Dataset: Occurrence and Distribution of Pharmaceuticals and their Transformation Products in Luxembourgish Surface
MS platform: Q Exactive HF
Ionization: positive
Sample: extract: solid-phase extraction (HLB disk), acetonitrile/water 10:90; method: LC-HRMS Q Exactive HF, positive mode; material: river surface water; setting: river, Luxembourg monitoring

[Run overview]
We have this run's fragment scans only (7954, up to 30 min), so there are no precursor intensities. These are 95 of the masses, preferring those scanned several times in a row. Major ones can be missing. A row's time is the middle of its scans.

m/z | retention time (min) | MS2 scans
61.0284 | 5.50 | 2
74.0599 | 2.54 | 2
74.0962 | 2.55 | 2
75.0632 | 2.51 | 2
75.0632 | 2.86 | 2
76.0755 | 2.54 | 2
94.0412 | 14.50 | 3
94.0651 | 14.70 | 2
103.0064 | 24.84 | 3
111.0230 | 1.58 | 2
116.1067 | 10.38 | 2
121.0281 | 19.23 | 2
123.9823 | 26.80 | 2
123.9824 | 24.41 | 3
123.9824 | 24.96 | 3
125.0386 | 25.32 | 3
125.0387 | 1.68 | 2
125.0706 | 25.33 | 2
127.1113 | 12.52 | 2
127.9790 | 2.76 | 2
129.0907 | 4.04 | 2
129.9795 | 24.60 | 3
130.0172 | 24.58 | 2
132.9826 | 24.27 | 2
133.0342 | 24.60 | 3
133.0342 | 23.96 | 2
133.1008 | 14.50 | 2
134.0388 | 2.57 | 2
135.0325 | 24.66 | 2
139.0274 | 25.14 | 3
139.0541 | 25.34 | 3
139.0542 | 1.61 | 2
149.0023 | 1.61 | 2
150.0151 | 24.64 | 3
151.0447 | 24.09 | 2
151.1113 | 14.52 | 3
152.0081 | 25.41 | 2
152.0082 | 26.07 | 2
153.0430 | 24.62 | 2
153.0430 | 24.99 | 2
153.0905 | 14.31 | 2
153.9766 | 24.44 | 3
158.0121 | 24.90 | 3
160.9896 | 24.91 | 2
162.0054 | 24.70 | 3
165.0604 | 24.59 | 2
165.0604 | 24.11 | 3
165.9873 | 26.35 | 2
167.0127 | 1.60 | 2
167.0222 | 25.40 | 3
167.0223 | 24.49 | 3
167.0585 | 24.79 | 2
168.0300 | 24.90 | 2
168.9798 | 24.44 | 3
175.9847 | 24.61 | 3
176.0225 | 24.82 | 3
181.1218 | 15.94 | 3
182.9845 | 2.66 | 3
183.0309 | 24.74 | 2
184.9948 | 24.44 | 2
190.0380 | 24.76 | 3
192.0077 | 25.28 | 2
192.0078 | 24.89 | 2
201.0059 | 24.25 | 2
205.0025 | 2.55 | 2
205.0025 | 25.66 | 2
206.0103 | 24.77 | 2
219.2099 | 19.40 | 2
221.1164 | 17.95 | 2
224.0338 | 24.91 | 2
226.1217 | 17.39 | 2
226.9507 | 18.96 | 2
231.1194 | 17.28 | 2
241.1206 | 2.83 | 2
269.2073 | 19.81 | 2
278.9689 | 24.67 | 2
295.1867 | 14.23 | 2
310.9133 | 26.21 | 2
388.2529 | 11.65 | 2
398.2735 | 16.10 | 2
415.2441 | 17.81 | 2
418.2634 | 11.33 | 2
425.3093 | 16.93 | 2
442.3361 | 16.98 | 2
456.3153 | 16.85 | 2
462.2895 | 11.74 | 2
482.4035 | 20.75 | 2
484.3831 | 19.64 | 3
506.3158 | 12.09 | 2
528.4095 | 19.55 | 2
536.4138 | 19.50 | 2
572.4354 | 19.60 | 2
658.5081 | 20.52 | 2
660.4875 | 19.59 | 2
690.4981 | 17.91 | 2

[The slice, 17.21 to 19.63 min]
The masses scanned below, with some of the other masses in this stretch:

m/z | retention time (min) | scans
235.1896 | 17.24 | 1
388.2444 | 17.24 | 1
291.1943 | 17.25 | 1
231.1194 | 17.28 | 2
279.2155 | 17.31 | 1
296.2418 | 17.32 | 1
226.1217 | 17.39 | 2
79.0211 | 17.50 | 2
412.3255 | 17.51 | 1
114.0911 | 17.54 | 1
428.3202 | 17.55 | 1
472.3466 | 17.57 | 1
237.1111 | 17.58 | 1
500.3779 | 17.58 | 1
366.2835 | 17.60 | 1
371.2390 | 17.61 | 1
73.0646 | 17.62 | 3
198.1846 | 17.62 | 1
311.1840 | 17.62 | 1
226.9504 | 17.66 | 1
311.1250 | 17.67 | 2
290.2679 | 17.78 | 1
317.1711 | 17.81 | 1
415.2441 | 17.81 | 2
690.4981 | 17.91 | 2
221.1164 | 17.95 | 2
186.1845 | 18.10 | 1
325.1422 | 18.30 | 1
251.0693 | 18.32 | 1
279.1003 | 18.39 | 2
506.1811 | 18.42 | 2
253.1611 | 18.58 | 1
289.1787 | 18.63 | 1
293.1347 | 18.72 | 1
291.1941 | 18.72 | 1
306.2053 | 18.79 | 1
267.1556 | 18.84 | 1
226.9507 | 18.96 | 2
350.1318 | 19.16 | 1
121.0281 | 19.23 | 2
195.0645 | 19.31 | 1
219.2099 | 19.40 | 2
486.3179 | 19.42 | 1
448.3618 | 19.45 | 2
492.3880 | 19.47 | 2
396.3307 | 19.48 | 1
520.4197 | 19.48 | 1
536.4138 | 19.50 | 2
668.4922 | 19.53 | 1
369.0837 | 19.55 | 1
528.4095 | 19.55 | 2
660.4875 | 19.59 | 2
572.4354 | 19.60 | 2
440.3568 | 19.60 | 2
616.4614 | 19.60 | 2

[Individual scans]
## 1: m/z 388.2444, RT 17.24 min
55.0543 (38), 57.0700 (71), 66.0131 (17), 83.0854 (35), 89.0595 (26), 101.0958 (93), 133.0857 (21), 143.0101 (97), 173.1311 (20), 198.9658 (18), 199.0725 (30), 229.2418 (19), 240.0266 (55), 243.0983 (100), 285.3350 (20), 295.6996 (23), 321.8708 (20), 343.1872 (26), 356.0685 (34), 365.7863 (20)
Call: Losses from the precursor: C2H7N to 343.1872. Fragments with one fitting formula: 133.0857 C6H13O3+, 101.0958 C6H13O+, 89.0595 C4H9O2+, 83.0854 C6H11+, 57.0700 C4H9+, 55.0543 C4H7+. Possible markers: 133.0857 (polyethylene glycol unit), 89.0595 (polyethylene glycol unit).

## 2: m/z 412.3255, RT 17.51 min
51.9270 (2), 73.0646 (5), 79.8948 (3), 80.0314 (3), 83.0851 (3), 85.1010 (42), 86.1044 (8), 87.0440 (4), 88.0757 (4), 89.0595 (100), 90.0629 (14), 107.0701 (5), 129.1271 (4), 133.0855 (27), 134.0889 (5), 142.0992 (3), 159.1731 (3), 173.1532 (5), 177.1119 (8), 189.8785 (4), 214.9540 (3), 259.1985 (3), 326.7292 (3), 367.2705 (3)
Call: Fragments with one fitting formula: 107.0701 C4H11O3+, 89.0595 C4H9O2+, 85.1010 C6H13+. Possible markers: 89.0595 (polyethylene glycol unit).

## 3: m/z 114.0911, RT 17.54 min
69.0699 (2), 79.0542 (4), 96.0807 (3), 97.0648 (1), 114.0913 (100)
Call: [M+H]+ of C6H11NO, probably Caprolactam, OC1=NCCCCC1. Estimated probability 0.72.
Chance of each structure for C6H11NO [M+H]+:
- Caprolactam, OC1=NCCCCC1: 0.72
- something else: 0.28
Assigned peaks:
- 69.0699 C5H9+ (loss of CH3NO)
- 79.0542 C6H7+ (loss of H2O + NH3)
- 96.0807 C6H10N+ (loss of H2O)
- 97.0648 C6H9O+ (loss of NH3)
- 114.0913 C6H12NO+ precursor

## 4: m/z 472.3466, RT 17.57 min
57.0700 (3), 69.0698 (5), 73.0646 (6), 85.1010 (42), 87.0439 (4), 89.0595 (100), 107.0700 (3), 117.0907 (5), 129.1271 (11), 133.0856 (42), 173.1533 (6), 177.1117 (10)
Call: Tentatively CCCCCCOCCOCCOCCOCCOCCOCCOCCOCCO (C22H46O9, [M+NH4]+). Estimated probability 0.59.
Chance of each structure for C22H46O9 [M+NH4]+:
- CCCCCCOCCOCCOCCOCCOCCOCCOCCOCCO: 0.59
- CCC(C)CCOCCOCCOCCOCCOCCOCCOCCOCCO: 0.08
- something else: 0.33
Assigned peaks:
- 69.0698 C5H9+
- 73.0646 C4H9O+
- 85.1010 C6H13+
- 89.0595 C4H9O2+
- 117.0907 C6H13O2+
- 129.1271 C8H17O+
- 133.0856 C6H13O3+
- 173.1533 C10H21O2+
- 177.1117 C8H17O4+

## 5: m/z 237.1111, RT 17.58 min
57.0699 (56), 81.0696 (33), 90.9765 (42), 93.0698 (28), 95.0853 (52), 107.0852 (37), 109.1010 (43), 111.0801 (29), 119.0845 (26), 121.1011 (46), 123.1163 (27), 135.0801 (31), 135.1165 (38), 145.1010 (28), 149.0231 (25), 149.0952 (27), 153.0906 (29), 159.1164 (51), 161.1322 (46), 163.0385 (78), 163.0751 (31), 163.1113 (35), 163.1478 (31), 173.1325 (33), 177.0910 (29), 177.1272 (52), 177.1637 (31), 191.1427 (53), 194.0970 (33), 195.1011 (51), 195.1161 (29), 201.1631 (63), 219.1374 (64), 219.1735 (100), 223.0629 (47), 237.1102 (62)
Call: Ion formula C13H17O4+; adduct and structure open. A better scan would help confirm this. Estimated probability 0.97.
Assigned peaks:
- 57.0699 C4H9+ (loss of C9H8O4)
- 81.0696 C6H9+ (loss of C7H8O4)
- 93.0698 C7H9+ (loss of C6H8O4)
- 95.0853 C7H11+ (loss of C6H6O4)
- 107.0852 C8H11+ (loss of C5H6O4)
- 109.1010 C8H13+ (loss of C5H4O4)
- 111.0801 C7H11O+ (loss of C6H6O3)
- 119.0845 C9H11+ (loss of C4H6O4)
- 121.1011 C9H13+ (loss of C4H4O4)
- 123.1163 C9H15+ (loss of C4H2O4)
- 135.0801 C9H11O+ (loss of C4H6O3)
- 135.1165 C10H15+ (loss of C3H2O4)
- 145.1010 C11H13+ (loss of C2H4O4)
- 149.0231 C8H5O3+ (loss of C5H12O)
- 149.0952 C10H13O+ (loss of C3H4O3)
- 153.0906 C9H13O2+ (loss of C4H4O2)
- 159.1164 C12H15+ (loss of CH2O4)
- 163.0385 C9H7O3+ (loss of C4H10O)
- 163.0751 C10H11O2+ (loss of C3H6O2)
- 163.1113 C11H15O+ (loss of C2H2O3)
- 177.0910 C11H13O2+ (loss of C2H4O2)
- 195.1011 C11H15O3+ (loss of C2H2O)
- 237.1102 C13H17O4+ precursor

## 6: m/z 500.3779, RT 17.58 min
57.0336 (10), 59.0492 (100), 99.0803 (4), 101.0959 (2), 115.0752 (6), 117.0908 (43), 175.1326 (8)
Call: [M+NH4]+ of C24H50O9, probably PPG (8), CC(O)COC(C)COC(C)COC(C)COC(C)COC(C)COC(C)COC(C)CO. Estimated probability 0.72. Likely class: Organooxygen compounds.
Chance of each structure for C24H50O9 [M+NH4]+:
- PPG (8), CC(O)COC(C)COC(C)COC(C)COC(C)COC(C)COC(C)COC(C)CO: 0.72
- CC(O)COC(C)COC(C)COC(C)COCC(C)OCC(C)OCC(C)OCC(C)O: 0.06
- something else: 0.22
Assigned peaks:
- 57.0336 C3H5O+
- 59.0492 C3H7O+
- 99.0803 C6H11O+
- 115.0752 C6H11O2+
- 117.0908 C6H13O2+
- 175.1326 C9H19O3+

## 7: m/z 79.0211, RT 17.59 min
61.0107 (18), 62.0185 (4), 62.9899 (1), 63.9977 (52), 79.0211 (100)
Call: Dimethyl sulfoxide, C[S+](C)[O-]; C2H6OS, [M+H]+. No standard was run. Estimated probability 0.90.
Chance of each structure for C2H6OS [M+H]+:
- Dimethyl sulfoxide, C[S+](C)[O-]: 0.90
- something else: 0.10
Assigned peaks:
- 61.0107 C2H5S+ (loss of H2O)
- 79.0211 C2H7OS+ precursor

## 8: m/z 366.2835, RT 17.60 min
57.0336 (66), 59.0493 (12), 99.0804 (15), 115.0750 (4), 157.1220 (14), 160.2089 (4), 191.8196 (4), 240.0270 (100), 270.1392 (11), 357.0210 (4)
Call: Ion formula probably C18H40NO6+. A better scan would help confirm this.

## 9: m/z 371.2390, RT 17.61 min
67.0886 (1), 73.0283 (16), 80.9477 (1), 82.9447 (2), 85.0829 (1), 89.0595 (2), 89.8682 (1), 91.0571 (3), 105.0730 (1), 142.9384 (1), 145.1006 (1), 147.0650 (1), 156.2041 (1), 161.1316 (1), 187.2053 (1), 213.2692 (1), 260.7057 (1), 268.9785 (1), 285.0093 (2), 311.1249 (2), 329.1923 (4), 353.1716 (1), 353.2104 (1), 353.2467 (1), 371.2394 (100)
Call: Ion formula probably C18H36NaO6+. A better scan would help confirm this. Estimated probability 0.83.
Assigned peaks:
- 73.0283 C3H5O2+
- 89.0595 C4H9O2+
- 329.1923 C15H30NaO6+ (loss of C3H6)
- 371.2394 C18H36NaO6+ precursor

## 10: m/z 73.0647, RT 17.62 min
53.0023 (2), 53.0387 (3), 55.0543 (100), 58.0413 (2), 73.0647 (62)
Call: Ion C4H9O+, likely [M+H]+ of C4H8O; structure open. Estimated probability 0.95.
Chance of each structure for C4H8O [M+H]+:
- Butanone, CCC(C)=O: 0.47
- 2-methylpropanal, CC(C)C=O: 0.11
- something else: 0.42
Assigned peaks:
- 55.0543 C4H7+ (loss of H2O)
- 73.0647 C4H9O+ precursor

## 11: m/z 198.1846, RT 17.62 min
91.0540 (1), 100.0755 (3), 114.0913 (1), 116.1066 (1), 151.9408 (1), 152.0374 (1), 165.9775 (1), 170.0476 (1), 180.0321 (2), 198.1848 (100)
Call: Ion C12H24NO+, likely [M+H]+ of C12H23NO; structure open. A better scan would help confirm this. Estimated probability 0.81.
Chance of each structure for C12H23NO [M+H]+:
- Azacyclotridecan-2-one, O=C1CCCCCCCCCCCN1: 0.31
- 2-octylcyclopropane-1-carboxamide, CCCCCCCCC1CC1C(N)=O: 0.03
- something else: 0.66
Assigned peaks:
- 91.0540 C7H7+
- 100.0755 C5H10NO+ (loss of C7H14)
- 114.0913 C6H12NO+ (loss of C6H12)
- 116.1066 C6H14NO+ (loss of C6H10)
- 198.1848 C12H24NO+ precursor

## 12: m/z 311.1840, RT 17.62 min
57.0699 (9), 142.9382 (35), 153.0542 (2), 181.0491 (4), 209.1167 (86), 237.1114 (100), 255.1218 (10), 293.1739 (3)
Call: Ion C17H27O5+, likely [M+H]+ of C17H26O5; structure open. Estimated probability 0.81.
Assigned peaks:
- 57.0699 C4H9+
- 209.1167 C12H17O3+ (loss of C5H10O2)
- 237.1114 C13H17O4+ (loss of C4H10O)
- 255.1218 C13H19O5+ (loss of C4H8)

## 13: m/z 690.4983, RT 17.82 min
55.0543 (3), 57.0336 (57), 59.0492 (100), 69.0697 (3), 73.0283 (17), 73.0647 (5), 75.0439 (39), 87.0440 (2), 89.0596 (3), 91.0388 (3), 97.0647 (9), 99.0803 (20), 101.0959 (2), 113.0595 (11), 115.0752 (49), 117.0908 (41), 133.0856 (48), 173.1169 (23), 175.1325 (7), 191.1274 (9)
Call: Fragments with one fitting formula: 133.0856 C6H13O3+, 117.0908 C6H13O2+, 115.0752 C6H11O2+, 113.0595 C6H9O2+, 99.0803 C6H11O+, 97.0647 C6H9O+, 75.0439 C3H7O2+, 73.0647 C4H9O+, 73.0283 C3H5O2+, 59.0492 C3H7O+, 57.0336 C3H5O+. Possible markers: 133.0856 (polyethylene glycol unit).

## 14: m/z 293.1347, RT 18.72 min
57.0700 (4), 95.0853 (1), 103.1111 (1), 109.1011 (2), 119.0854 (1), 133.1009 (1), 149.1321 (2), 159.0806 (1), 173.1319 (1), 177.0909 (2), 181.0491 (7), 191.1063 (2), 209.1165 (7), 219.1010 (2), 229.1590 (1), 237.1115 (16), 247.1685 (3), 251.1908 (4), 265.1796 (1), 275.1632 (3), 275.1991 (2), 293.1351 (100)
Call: Ion formula probably C14H22NaO5+. This ion alone may not settle the call. Estimated probability 0.68.
Assigned peaks:
- 57.0700 C4H9+
- 95.0853 C7H11+ (loss of C7H11NaO5)
- 103.1111 C6H15O+ (loss of C8H7NaO4)
- 109.1011 C8H13+ (loss of C6H9NaO5)
- 119.0854 C9H11+ (loss of C5H11NaO5)
- 133.1009 C10H13+ (loss of C4H9NaO5)
- 149.1321 C11H17+ (loss of C3H5NaO5)
- 159.0806 C11H11O+
- 173.1319 C13H17+
- 177.0909 C11H13O2+
- 181.0491 C9H9O4+
- 191.1063 C12H15O2+
- 209.1165 C12H17O3+ (loss of C2H5NaO2)
- 219.1010 C13H15O3+
- 237.1115 C13H17O4+
- 293.1351 C14H22NaO5+ precursor

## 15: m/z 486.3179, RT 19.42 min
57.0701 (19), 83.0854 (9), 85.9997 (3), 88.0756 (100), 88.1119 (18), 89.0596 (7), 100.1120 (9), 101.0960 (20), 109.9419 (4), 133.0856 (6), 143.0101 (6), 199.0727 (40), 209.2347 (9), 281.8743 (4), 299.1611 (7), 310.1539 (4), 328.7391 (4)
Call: Ion formula probably C24H49KNO6+. This ion alone may not settle the call. Estimated probability 0.89.
Assigned peaks:
- 57.0701 C4H9+
- 83.0854 C6H11+
- 88.0756 C4H10NO+
- 88.1119 C5H14N+
- 100.1120 C6H14N+
- 101.0960 C6H13O+
- 143.0101 C4H8KO3+
- 199.0727 C8H16KO3+
- 299.1611 C14H28KO4+ (loss of C10H21NO2)

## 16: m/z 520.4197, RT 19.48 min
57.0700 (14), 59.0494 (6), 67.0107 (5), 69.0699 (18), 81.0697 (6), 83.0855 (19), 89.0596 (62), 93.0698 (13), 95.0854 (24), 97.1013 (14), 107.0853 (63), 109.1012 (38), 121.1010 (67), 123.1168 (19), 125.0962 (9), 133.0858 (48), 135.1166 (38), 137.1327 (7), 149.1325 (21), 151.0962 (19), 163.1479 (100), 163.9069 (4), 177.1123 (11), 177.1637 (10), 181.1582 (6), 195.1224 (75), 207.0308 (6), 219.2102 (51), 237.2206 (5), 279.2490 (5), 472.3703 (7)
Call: Candidate ion formulas, none certain: C28H58NO7+ 0.83. If right, neutral C28H54O7, [M+NH4]+. Under C28H58NO7+: assigned product ions: 237.2206 C16H29O+, 219.2102 C16H27+, 195.1224 C8H19O5+, 181.1582 C12H21O+, 177.1637 C13H21+, 163.1479 C12H19+, 151.0962 C6H15O4+, 149.1325 C11H17+, 137.1327 C10H17+, 135.1166 C10H15+, 125.0962 C8H13O+, 123.1168 C9H15+, 121.1010 C9H13+, 109.1012 C8H13+, 107.0853 C8H11+, 97.1013 C7H13+, 95.0854 C7H11+, 93.0698 C7H9+, 83.0855 C6H11+, 81.0697 C6H9+, 69.0699 C5H9+, 59.0494 C3H7O+, 57.0700 C4H9+.

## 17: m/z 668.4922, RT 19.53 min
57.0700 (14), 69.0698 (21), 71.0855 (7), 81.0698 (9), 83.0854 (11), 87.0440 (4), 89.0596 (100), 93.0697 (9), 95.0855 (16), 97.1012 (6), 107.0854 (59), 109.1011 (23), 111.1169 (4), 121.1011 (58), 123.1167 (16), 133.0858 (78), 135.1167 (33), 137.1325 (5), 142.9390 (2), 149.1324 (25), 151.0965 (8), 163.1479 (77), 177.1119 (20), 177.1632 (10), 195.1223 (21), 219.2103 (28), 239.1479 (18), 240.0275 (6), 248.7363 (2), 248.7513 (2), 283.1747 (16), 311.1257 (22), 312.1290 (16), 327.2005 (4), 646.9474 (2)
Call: Ion formula probably C34H70NO11+. Estimated probability 0.69.
Assigned peaks:
- 57.0700 C4H9+
- 69.0698 C5H9+
- 71.0855 C5H11+
- 81.0698 C6H9+
- 83.0854 C6H11+
- 89.0596 C4H9O2+
- 93.0697 C7H9+
- 95.0855 C7H11+
- 97.1012 C7H13+
- 107.0854 C8H11+
- 109.1011 C8H13+
- 121.1011 C9H13+
- 123.1167 C9H15+
- 133.0858 C6H13O3+
- 135.1167 C10H15+
- 137.1325 C10H17+
- 149.1324 C11H17+
- 151.0965 C6H15O4+
- 163.1479 C12H19+
- 177.1119 C8H17O4+
- 177.1632 C13H21+
- 195.1223 C8H19O5+
- 219.2103 C16H27+
- 239.1479 C10H23O6+
- 283.1747 C12H27O7+
- 312.1290 C11H22NO9+
- 327.2005 C14H31O8+

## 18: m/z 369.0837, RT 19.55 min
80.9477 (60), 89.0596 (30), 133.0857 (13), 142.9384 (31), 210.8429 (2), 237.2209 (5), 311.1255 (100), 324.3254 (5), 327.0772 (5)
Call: Fragments with one fitting formula: 133.0857 C6H13O3+, 89.0596 C4H9O2+. Possible markers: 89.0596 (polyethylene glycol unit).

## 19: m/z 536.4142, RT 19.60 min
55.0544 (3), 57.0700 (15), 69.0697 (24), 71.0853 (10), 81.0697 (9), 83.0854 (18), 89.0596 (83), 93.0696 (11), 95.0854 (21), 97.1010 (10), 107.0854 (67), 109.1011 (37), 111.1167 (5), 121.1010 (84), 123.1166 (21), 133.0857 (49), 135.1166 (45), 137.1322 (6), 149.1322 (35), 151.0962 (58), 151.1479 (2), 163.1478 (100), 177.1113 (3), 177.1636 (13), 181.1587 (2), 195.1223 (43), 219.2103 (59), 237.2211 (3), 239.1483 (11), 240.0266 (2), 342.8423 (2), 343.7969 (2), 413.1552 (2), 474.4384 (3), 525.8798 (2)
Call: Ion C28H58NO8+, likely [M+NH4]+ of C28H54O8; structure open. Estimated probability 0.76.
Assigned peaks:
- 57.0700 C4H9+
- 69.0697 C5H9+
- 71.0853 C5H11+
- 81.0697 C6H9+
- 83.0854 C6H11+
- 93.0696 C7H9+
- 95.0854 C7H11+
- 97.1010 C7H13+
- 107.0854 C8H11+
- 109.1011 C8H13+
- 111.1167 C8H15+
- 121.1010 C9H13+
- 123.1166 C9H15+
- 135.1166 C10H15+
- 137.1322 C10H17+
- 149.1322 C11H17+
- 151.0962 C6H15O4+
- 163.1478 C12H19+
- 177.1636 C13H21+
- 195.1223 C8H19O5+
- 219.2103 C16H27+
- 239.1483 C10H23O6+

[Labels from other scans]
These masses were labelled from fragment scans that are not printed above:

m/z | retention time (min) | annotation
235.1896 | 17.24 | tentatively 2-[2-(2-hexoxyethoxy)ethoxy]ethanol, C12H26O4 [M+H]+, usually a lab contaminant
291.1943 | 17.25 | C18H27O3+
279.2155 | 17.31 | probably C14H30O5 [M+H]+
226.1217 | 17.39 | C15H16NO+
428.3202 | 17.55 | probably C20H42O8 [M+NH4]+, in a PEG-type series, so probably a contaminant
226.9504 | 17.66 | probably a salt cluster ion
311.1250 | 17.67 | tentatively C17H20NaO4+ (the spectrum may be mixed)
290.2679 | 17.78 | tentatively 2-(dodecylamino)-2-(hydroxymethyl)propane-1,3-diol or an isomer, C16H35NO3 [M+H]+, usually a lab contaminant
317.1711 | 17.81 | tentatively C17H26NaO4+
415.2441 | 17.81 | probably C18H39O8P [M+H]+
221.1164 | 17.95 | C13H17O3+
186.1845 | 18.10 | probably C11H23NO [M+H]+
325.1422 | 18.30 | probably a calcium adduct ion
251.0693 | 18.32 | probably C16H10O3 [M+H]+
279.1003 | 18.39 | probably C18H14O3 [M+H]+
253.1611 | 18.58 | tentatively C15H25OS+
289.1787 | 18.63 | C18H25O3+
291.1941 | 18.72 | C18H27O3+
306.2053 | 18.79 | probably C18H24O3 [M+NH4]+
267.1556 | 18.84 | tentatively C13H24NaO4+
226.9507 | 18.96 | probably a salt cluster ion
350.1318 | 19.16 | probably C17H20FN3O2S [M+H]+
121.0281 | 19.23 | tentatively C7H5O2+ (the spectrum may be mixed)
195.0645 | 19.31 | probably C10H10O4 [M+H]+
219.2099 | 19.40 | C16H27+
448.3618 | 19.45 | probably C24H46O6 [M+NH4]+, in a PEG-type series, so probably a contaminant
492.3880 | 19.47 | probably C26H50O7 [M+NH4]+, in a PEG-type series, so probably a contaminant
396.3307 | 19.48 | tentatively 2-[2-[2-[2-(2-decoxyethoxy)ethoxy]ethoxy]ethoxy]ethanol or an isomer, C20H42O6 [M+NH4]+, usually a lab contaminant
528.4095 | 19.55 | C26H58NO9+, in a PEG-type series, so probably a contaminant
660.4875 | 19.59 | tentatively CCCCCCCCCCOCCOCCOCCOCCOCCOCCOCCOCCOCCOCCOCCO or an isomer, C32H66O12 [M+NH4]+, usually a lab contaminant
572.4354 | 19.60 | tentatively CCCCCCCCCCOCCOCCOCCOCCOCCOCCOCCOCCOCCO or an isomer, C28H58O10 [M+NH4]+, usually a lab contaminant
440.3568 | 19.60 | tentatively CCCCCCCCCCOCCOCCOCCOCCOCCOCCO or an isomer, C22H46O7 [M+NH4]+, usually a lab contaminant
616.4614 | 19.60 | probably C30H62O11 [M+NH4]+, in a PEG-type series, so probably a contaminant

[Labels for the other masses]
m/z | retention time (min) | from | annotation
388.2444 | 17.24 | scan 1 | unassigned
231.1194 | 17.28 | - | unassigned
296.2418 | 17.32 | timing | probably [M+NH4]+ of the molecule that gives 279.2155 (C14H30O5)
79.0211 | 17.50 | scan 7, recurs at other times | Dimethyl sulfoxide, C2H6OS [M+H]+, usually a lab contaminant (perhaps background, or a peak's tail)
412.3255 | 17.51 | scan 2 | unassigned
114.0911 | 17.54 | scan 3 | likely Caprolactam, C6H11NO [M+H]+, usually a lab contaminant
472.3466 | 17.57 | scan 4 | tentatively CCCCCCOCCOCCOCCOCCOCCOCCOCCOCCO, C22H46O9 [M+NH4]+, usually a lab contaminant
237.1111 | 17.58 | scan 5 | probably C13H17O4+
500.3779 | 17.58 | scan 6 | likely PPG (8), C24H50O9 [M+NH4]+, usually a lab contaminant
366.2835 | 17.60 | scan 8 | tentatively C18H40NO6+
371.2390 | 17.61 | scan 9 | tentatively C18H36NaO6+
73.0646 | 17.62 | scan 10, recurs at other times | probably C4H8O [M+H]+ (perhaps background, or a peak's tail)
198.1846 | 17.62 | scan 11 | probably C12H23NO [M+H]+
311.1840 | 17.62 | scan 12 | probably C17H26O5 [M+H]+
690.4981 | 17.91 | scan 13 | unassigned
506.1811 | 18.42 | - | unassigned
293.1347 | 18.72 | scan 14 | tentatively C14H22NaO5+
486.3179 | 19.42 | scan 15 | tentatively C24H49KNO6+
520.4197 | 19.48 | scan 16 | unassigned
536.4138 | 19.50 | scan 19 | probably C28H54O8 [M+NH4]+, in a PEG-type series, so probably a contaminant
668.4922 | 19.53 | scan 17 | tentatively C34H70NO11+, in a PEG-type series, so probably a contaminant
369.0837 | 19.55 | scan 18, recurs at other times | unassigned (perhaps background, or a peak's tail)

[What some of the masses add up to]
- At 17.31 min, 2 masses probably come from one molecule, C14H30O5: 279.2155 [M+H]+ and 296.2418 [M+NH4]+.